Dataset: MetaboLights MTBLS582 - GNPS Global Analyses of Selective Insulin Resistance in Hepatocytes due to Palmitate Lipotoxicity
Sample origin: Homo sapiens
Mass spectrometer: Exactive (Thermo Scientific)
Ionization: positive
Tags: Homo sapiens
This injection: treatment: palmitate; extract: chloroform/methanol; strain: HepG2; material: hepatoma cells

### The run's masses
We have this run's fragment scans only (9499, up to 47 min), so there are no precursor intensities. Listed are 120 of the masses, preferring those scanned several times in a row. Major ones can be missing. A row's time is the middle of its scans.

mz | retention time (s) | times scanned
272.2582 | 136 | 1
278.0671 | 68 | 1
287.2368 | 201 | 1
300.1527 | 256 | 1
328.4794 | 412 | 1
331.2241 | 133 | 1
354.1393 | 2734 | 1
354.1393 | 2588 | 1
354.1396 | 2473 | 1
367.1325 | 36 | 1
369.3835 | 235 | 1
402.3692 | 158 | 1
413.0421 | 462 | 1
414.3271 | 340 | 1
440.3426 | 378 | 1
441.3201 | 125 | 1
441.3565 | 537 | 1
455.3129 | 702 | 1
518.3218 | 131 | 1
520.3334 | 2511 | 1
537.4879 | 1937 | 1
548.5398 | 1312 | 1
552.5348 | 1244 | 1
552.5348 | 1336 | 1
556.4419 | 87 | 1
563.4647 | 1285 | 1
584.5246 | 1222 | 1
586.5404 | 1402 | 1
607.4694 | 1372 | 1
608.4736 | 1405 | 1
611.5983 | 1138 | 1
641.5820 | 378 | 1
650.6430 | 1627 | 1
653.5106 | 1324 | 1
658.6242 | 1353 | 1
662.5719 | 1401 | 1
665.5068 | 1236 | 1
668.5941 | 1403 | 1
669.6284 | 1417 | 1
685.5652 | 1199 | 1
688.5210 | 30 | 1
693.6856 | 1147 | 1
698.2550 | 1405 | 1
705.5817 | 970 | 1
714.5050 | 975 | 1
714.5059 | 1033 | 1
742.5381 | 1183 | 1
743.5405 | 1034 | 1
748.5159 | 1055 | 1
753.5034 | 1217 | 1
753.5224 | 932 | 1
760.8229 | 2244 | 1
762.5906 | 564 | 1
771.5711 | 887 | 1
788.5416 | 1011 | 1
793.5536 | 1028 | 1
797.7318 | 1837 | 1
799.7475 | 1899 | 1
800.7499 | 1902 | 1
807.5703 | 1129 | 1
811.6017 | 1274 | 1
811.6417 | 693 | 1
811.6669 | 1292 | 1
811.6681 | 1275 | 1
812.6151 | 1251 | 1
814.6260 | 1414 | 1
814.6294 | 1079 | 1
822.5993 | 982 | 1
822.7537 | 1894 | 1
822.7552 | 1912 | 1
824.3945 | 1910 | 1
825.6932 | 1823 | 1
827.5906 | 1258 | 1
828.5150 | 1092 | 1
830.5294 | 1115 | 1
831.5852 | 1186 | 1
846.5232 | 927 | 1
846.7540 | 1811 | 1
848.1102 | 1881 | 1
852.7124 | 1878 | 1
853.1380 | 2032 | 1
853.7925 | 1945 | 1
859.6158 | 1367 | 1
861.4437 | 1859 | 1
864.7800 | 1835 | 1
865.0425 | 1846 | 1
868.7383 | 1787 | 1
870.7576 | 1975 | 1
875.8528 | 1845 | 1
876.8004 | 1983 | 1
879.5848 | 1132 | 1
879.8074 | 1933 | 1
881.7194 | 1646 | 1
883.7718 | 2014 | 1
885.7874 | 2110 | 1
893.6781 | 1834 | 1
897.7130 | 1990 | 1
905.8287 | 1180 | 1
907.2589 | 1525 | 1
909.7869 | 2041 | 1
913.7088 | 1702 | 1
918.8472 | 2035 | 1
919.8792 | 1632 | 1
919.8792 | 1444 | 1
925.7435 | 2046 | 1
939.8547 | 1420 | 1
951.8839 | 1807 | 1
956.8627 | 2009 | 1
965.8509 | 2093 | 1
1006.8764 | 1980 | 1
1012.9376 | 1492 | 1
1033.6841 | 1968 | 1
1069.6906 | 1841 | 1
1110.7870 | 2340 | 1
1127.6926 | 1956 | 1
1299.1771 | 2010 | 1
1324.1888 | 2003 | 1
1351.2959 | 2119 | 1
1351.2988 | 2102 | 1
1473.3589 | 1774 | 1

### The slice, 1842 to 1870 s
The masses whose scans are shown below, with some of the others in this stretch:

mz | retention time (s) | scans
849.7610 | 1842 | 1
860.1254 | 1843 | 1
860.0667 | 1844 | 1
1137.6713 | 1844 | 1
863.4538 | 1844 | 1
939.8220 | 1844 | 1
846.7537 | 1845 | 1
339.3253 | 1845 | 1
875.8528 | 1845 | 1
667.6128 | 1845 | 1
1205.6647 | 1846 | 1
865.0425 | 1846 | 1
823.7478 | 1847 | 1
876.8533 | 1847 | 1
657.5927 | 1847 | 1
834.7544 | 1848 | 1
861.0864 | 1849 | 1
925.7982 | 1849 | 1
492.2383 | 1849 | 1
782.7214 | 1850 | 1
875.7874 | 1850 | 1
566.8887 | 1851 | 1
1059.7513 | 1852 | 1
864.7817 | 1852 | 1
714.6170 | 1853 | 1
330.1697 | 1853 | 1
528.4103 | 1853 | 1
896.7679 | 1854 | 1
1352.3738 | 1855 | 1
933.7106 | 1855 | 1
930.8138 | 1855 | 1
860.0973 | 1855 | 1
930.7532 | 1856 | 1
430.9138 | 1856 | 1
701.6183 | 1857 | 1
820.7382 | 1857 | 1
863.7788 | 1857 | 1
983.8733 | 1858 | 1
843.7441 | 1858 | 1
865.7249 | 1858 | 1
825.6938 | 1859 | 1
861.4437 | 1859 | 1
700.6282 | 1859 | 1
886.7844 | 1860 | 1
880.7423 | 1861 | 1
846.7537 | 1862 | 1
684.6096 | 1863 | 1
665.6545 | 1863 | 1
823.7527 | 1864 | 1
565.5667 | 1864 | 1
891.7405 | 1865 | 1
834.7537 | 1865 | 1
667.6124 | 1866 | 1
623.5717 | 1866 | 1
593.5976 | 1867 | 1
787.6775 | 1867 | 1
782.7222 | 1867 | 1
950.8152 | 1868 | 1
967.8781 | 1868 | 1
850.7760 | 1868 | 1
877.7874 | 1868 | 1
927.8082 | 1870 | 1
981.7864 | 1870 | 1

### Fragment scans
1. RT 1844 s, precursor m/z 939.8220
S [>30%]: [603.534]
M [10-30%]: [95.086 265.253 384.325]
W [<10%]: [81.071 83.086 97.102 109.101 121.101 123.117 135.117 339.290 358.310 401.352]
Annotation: By mass alone: 109.101 C8H13+, 97.102 C7H13+, 95.086 C7H11+, 83.086 C6H11+, 81.071 C6H9+.

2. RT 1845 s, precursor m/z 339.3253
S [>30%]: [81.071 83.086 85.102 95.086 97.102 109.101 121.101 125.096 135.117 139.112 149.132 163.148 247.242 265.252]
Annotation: The ion is C22H43O2+. (p = 1.00). Likely class: Fatty Acyls.
Assigned peaks:
81.071 C6H9+
83.086 C6H11+
85.102 C6H13+
95.086 C7H11+
97.102 C7H13+
109.101 C8H13+
121.101 C9H13+
125.096 C8H13O+
135.117 C10H15+
139.112 C9H15O+
149.132 C11H17+
163.148 C12H19+

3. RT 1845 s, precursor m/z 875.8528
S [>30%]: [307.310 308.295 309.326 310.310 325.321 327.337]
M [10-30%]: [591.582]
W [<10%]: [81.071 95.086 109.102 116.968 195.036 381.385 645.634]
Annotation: By mass alone: 95.086 C7H11+, 81.071 C6H9+.

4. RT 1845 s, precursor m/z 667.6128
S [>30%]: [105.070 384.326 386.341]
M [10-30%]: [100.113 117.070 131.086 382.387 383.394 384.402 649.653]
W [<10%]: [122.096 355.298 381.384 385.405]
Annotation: By mass alone: 131.086 C10H11+, 122.096 C8H12N+, 117.070 C9H9+, 105.070 C8H9+, 100.113 C6H14N+.

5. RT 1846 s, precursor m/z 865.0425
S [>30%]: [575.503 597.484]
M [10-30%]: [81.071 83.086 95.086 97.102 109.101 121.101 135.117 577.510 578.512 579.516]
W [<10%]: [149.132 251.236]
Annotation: By mass alone: 121.101 C9H13+, 109.101 C8H13+, 97.102 C7H13+, 95.086 C7H11+, 83.086 C6H11+, 81.071 C6H9+.

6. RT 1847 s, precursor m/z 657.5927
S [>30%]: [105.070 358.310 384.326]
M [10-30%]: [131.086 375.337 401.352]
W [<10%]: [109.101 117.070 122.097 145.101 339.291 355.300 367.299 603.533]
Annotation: Tentative composition C42H77N2O3+.

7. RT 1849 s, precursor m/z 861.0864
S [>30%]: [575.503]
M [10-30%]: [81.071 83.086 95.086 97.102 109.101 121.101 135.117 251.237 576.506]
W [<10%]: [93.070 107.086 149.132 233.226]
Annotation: By mass alone: 121.101 C9H13+, 109.101 C8H13+, 107.086 C8H11+, 97.102 C7H13+, 95.086 C7H11+, 93.070 C7H9+, 83.086 C6H11+, 81.071 C6H9+.

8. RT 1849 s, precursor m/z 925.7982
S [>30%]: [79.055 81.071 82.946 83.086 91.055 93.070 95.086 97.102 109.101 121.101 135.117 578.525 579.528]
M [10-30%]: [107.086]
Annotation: By mass alone: 121.101 C9H13+, 109.101 C8H13+, 107.086 C8H11+, 97.102 C7H13+, 95.086 C7H11+, 93.070 C7H9+, 91.055 C7H7+, 83.086 C6H11+, 81.071 C6H9+, 79.055 C6H7+. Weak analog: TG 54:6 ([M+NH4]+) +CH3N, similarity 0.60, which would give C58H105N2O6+.

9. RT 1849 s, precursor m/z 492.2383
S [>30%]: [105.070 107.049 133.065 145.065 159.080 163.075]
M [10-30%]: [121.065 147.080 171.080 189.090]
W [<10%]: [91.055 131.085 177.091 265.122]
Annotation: Ion C29H34NO6+, likely [M+NH4]+ of C29H30O6; structure open. (p = 0.99). Likely class: Benzene and substituted derivatives.
Assigned peaks:
91.055 C7H7+
105.070 C8H9+
107.049 C7H7O+
121.065 C8H9O+
131.085 C10H11+
133.065 C9H9O+
145.065 C10H9O+
147.080 C10H11O+
159.080 C11H11O+
163.075 C10H11O2+
171.080 C12H11O+
Ranked candidates for C29H30O6 [M+NH4]+:
9% c1ccc(OCC2CO2)c(Cc2cccc(Cc3ccccc3OCC3CO3)c2OCC2CO2)c1
6% CC(c1ccc(OCC2CO2)cc1)(c1ccc(OCC2CO2)cc1)c1ccc(OCC2CO2)cc1
4% c1cc(OCC2CO2)ccc1Cc1ccc(Cc2ccc(OCC3CO3)cc2)c(OCC2CO2)c1
81% something else

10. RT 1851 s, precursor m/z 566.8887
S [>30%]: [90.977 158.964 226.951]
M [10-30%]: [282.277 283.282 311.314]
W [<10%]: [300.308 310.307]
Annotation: Likely salt cluster ion. (p = 0.82)

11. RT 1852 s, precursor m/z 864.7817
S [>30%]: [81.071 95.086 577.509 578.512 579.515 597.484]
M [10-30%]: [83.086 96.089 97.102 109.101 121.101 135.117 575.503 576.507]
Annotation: By mass alone: 135.117 C10H15+, 121.101 C9H13+, 109.101 C8H13+, 97.102 C7H13+, 95.086 C7H11+, 83.086 C6H11+, 81.071 C6H9+.

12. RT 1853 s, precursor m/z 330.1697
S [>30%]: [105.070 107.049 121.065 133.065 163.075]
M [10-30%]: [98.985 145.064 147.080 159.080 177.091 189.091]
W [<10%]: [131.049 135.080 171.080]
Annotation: Tentatively c1cc(OCC2CO2)ccc1Cc1ccc(OCC2CO2)cc1 or a related isomer (C19H20O4, [M+NH4]+). (p = 0.57). Likely class: Benzene and substituted derivatives.
Assigned peaks:
105.070 C8H9+
107.049 C7H7O+
121.065 C8H9O+
131.049 C9H7O+
133.065 C9H9O+
135.080 C9H11O+
145.064 C10H9O+
147.080 C10H11O+
159.080 C11H11O+
163.075 C10H11O2+
171.080 C12H11O+
177.091 C11H13O2+
189.091 C12H13O2+
Ranked candidates for C19H20O4 [M+NH4]+:
18% c1cc(OCC2CO2)ccc1Cc1ccc(OCC2CO2)cc1
12% c1ccc(OCC2CO2)c(Cc2ccccc2OCC2CO2)c1
7% c1ccc(OCC2CO2)c(Cc2ccc(OCC3CO3)cc2)c1
63% something else

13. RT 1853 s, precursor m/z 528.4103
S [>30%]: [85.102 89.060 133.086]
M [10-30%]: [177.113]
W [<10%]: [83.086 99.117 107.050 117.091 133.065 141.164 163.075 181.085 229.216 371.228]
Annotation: Tentatively CCCCCCCCCCOCCOCCOCCOCCOCCOCCOCCOCCO or a related isomer (C26H54O9, [M+NH4]+). (p = 0.69). Likely class: Organooxygen compounds.
Assigned peaks:
83.086 C6H11+
85.102 C6H13+
89.060 C4H9O2+
133.086 C6H13O3+
177.113 C8H17O4+

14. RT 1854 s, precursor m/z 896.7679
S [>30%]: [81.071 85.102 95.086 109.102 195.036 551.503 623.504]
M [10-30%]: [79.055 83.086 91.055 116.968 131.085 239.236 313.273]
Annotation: Level 3: TG 54:6 | C57H98O6 | [M+NH4]+.
Assigned peaks:
79.055 C6H7+
81.071 C6H9+
83.086 C6H11+
85.102 C6H13+
91.055 C7H7+
95.086 C7H11+
109.102 C8H13+
131.085 C10H11+
623.504 C41H67O4+

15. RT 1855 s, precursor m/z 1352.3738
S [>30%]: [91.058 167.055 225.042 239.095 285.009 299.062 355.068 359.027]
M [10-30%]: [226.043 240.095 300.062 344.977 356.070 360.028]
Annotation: Likely siloxane background ion. (p = 0.95)

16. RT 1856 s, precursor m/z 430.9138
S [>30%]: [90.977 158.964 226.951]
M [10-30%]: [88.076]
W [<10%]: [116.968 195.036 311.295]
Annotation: Likely salt cluster ion. (p = 0.84)

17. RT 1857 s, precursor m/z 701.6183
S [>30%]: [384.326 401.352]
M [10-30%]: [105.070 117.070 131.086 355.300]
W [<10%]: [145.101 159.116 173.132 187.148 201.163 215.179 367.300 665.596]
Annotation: Tentative composition C44H81N2O4+. (p = 0.67). Likely class: Fatty Acyls.
Assigned peaks:
105.070 C8H9+
117.070 C9H9+
131.086 C10H11+
145.101 C11H13+
Ranked candidates for C44H80N2O4 [M+H]+:
42% CCCCCCC(O)CCCCCCCCCCC(=O)NCc1cccc(CNC(=O)CCCCCCCCCCC(O)CCCCCC)c1
58% something else

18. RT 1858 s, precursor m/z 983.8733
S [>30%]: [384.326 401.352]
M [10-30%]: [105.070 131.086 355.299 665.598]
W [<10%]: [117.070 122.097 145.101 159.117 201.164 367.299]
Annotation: By mass alone: 131.086 C10H11+, 117.070 C9H9+, 105.070 C8H9+.

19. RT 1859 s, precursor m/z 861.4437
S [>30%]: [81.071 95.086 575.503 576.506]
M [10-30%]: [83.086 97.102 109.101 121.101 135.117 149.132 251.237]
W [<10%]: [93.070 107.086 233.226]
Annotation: By mass alone: 121.101 C9H13+, 109.101 C8H13+, 107.086 C8H11+, 97.102 C7H13+, 95.086 C7H11+, 93.070 C7H9+, 83.086 C6H11+, 81.071 C6H9+.

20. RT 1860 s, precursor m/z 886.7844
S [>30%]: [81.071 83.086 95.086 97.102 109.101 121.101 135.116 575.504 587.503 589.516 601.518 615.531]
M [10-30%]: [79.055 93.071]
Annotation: Level 3: TG 53:4 | C56H100O6 | [M+NH4]+. Sum composition; the individual chains are not resolved.
Assigned peaks:
79.055 C6H7+
81.071 C6H9+
83.086 C6H11+
93.071 C7H9+
95.086 C7H11+
97.102 C7H13+
109.101 C8H13+
121.101 C9H13+
135.116 C10H15+
575.504 C37H67O4+

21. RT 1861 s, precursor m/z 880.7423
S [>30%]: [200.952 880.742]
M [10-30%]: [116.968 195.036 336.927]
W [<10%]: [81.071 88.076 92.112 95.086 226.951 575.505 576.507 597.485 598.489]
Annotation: Tentative composition C55H100NaO6+. What was isolated is the M+1 isotope of that ion.

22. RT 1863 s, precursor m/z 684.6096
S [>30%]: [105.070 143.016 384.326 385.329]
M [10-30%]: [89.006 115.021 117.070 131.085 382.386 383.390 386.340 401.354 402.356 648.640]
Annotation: By mass alone: 117.070 C9H9+, 105.070 C8H9+.

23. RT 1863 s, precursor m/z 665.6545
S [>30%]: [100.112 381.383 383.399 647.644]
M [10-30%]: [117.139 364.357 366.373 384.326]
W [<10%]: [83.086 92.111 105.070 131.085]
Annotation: Tentative composition C42H85N2O3+. This spectrum alone may not be enough to confirm it.

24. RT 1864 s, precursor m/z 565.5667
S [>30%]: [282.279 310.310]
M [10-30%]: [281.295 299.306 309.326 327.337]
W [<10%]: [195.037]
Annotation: The ion is C36H73N2O2+.

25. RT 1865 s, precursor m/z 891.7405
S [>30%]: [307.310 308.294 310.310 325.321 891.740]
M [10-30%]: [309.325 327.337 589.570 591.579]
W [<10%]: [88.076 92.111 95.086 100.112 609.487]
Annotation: Elutes with scan 20, and together they fit one molecule, C56H100O6, as [M+NH4]+ there and [M+Na]+ here. The ion is then C56H100NaO6+.

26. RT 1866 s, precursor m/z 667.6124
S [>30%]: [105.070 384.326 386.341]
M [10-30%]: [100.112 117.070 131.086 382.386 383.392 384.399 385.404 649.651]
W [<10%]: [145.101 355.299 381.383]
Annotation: By mass alone: 131.086 C10H11+, 117.070 C9H9+, 105.070 C8H9+, 100.112 C6H14N+.

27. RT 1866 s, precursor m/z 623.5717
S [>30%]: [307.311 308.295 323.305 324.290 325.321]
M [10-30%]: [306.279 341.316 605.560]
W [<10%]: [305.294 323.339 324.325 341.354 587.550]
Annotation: Ion C38H75N2O4+, likely [M+H]+ of C38H74N2O4; structure open.

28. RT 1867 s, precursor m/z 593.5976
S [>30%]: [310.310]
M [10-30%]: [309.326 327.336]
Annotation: Tentative composition C38H77N2O2+. This spectrum alone may not be enough to confirm it.

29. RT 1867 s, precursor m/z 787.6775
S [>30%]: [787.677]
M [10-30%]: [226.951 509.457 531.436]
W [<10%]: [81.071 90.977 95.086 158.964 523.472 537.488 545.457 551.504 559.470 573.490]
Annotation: The ion is C48H92NaO6+. (p = 0.99). Likely class: Glycerolipids.
Assigned peaks:
81.071 C6H9+
95.086 C7H11+
545.457 C33H62NaO4+
559.470 C34H64NaO4+
787.677 C48H92NaO6+ (precursor)

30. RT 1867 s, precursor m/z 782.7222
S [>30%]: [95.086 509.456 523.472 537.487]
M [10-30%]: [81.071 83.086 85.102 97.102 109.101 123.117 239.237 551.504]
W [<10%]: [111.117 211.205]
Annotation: [M+NH4]+ of TG 45:0, C48H92O6 (rule-based lipid annotation).
Assigned peaks:
81.071 C6H9+
83.086 C6H11+
85.102 C6H13+
95.086 C7H11+
97.102 C7H13+
109.101 C8H13+
111.117 C8H15+
123.117 C9H15+
551.504 C35H67O4+

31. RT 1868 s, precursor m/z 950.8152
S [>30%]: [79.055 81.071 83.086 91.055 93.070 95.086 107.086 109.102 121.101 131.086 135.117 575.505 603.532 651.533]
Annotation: Tentative composition C61H108NO6+.
Assigned peaks:
79.055 C6H7+
81.071 C6H9+
83.086 C6H11+
91.055 C7H7+
93.070 C7H9+
95.086 C7H11+
107.086 C8H11+
109.102 C8H13+
121.101 C9H13+
131.086 C10H11+
135.117 C10H15+
575.505 C37H67O4+

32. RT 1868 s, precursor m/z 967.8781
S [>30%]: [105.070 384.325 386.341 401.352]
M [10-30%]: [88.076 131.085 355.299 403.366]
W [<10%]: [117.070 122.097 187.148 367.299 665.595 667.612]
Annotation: By mass alone: 122.097 C8H12N+, 117.070 C9H9+, 105.070 C8H9+, 88.076 C4H10NO+.

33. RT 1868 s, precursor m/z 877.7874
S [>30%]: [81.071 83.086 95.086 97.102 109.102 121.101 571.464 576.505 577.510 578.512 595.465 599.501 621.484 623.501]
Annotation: By mass alone: 121.101 C9H13+, 109.102 C8H13+, 97.102 C7H13+, 95.086 C7H11+, 83.086 C6H11+, 81.071 C6H9+.

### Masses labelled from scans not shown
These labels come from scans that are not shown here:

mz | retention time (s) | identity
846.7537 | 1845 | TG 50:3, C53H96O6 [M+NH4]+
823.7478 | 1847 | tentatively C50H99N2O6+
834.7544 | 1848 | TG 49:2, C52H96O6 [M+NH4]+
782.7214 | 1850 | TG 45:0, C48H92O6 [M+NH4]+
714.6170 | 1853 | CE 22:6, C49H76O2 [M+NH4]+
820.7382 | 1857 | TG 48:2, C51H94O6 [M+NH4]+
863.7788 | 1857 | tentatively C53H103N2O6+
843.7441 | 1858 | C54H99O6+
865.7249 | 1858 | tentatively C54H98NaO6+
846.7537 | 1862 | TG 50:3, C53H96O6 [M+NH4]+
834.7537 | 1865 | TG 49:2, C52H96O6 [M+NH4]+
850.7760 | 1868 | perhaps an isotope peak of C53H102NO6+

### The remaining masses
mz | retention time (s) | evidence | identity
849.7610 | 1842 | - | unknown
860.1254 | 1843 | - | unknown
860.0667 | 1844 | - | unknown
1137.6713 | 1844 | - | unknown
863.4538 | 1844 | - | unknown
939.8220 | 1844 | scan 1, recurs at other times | unknown (perhaps background, or a peak's tail)
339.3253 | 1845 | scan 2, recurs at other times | C22H43O2+ (perhaps background, or a peak's tail)
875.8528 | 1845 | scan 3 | unknown
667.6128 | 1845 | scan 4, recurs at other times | unknown (perhaps background, or a peak's tail)
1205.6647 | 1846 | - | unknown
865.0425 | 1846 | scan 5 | unknown
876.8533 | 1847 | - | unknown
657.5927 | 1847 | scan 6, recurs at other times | tentatively C42H77N2O3+ (perhaps background, or a peak's tail)
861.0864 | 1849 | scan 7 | unknown
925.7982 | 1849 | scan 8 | unknown
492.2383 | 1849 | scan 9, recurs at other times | probably C29H30O6 [M+NH4]+ (perhaps background, or a peak's tail)
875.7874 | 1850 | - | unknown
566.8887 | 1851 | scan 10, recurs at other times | probably a salt cluster ion (perhaps background, or a peak's tail)
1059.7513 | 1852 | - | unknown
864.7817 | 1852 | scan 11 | unknown
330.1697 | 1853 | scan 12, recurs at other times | tentatively c1cc(OCC2CO2)ccc1Cc1ccc(OCC2CO2)cc1 or an isomer, C19H20O4 [M+NH4]+, usually a lab contaminant (perhaps background, or a peak's tail)
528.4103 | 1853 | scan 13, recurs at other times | tentatively CCCCCCCCCCOCCOCCOCCOCCOCCOCCOCCOCCO or an isomer, C26H54O9 [M+NH4]+, usually a lab contaminant (perhaps background, or a peak's tail)
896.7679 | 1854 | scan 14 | TG 54:6, C57H98O6 [M+NH4]+
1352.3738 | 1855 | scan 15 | probably a siloxane background ion
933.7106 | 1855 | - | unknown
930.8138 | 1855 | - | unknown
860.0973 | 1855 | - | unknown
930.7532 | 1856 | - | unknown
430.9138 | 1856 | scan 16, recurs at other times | probably a salt cluster ion (perhaps background, or a peak's tail)
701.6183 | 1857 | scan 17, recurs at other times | tentatively C44H81N2O4+ (perhaps background, or a peak's tail)
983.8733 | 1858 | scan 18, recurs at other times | unknown (perhaps background, or a peak's tail)
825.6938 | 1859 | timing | probably [M+Na]+ of the molecule that gives 820.7382 (TG 48:2)
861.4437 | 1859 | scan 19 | unknown
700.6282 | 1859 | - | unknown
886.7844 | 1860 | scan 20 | TG 53:4, C56H100O6 [M+NH4]+
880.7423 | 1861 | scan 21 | perhaps an isotope peak of C55H100NaO6+
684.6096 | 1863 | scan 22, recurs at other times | unknown (perhaps background, or a peak's tail)
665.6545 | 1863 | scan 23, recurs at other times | tentatively C42H85N2O3+ (perhaps background, or a peak's tail)
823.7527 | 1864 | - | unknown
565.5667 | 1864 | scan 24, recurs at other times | probably C36H73N2O2+ (perhaps background, or a peak's tail)
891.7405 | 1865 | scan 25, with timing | probably [M+Na]+ of the molecule that gives 886.7844 (TG 53:4)
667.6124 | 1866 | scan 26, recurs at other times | unknown (perhaps background, or a peak's tail)
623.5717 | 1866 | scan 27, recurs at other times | probably C38H74N2O4 [M+H]+ (perhaps background, or a peak's tail)
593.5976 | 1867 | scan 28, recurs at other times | tentatively C38H77N2O2+ (perhaps background, or a peak's tail)
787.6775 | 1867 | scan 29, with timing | probably [M+Na]+ of the molecule that gives 782.7222 (TG 45:0)
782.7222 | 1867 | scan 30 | TG 45:0, C48H92O6 [M+NH4]+
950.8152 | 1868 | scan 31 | tentatively C61H108NO6+
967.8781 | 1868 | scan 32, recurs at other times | unknown (perhaps background, or a peak's tail)
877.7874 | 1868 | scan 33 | unknown
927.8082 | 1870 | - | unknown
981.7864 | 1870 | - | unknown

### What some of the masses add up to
- At 1857 s, 2 masses probably come from one molecule, TG 48:2 (C51H94O6): 820.7382 [M+NH4]+ and 825.6938 [M+Na]+.
- At 1860 s, 2 masses probably come from one molecule, TG 53:4 (C56H100O6): 886.7844 [M+NH4]+ and 891.7405 [M+Na]+.
- At 1867 s, 2 masses probably come from one molecule, TG 45:0 (C48H92O6): 782.7222 [M+NH4]+ and 787.6775 [M+Na]+.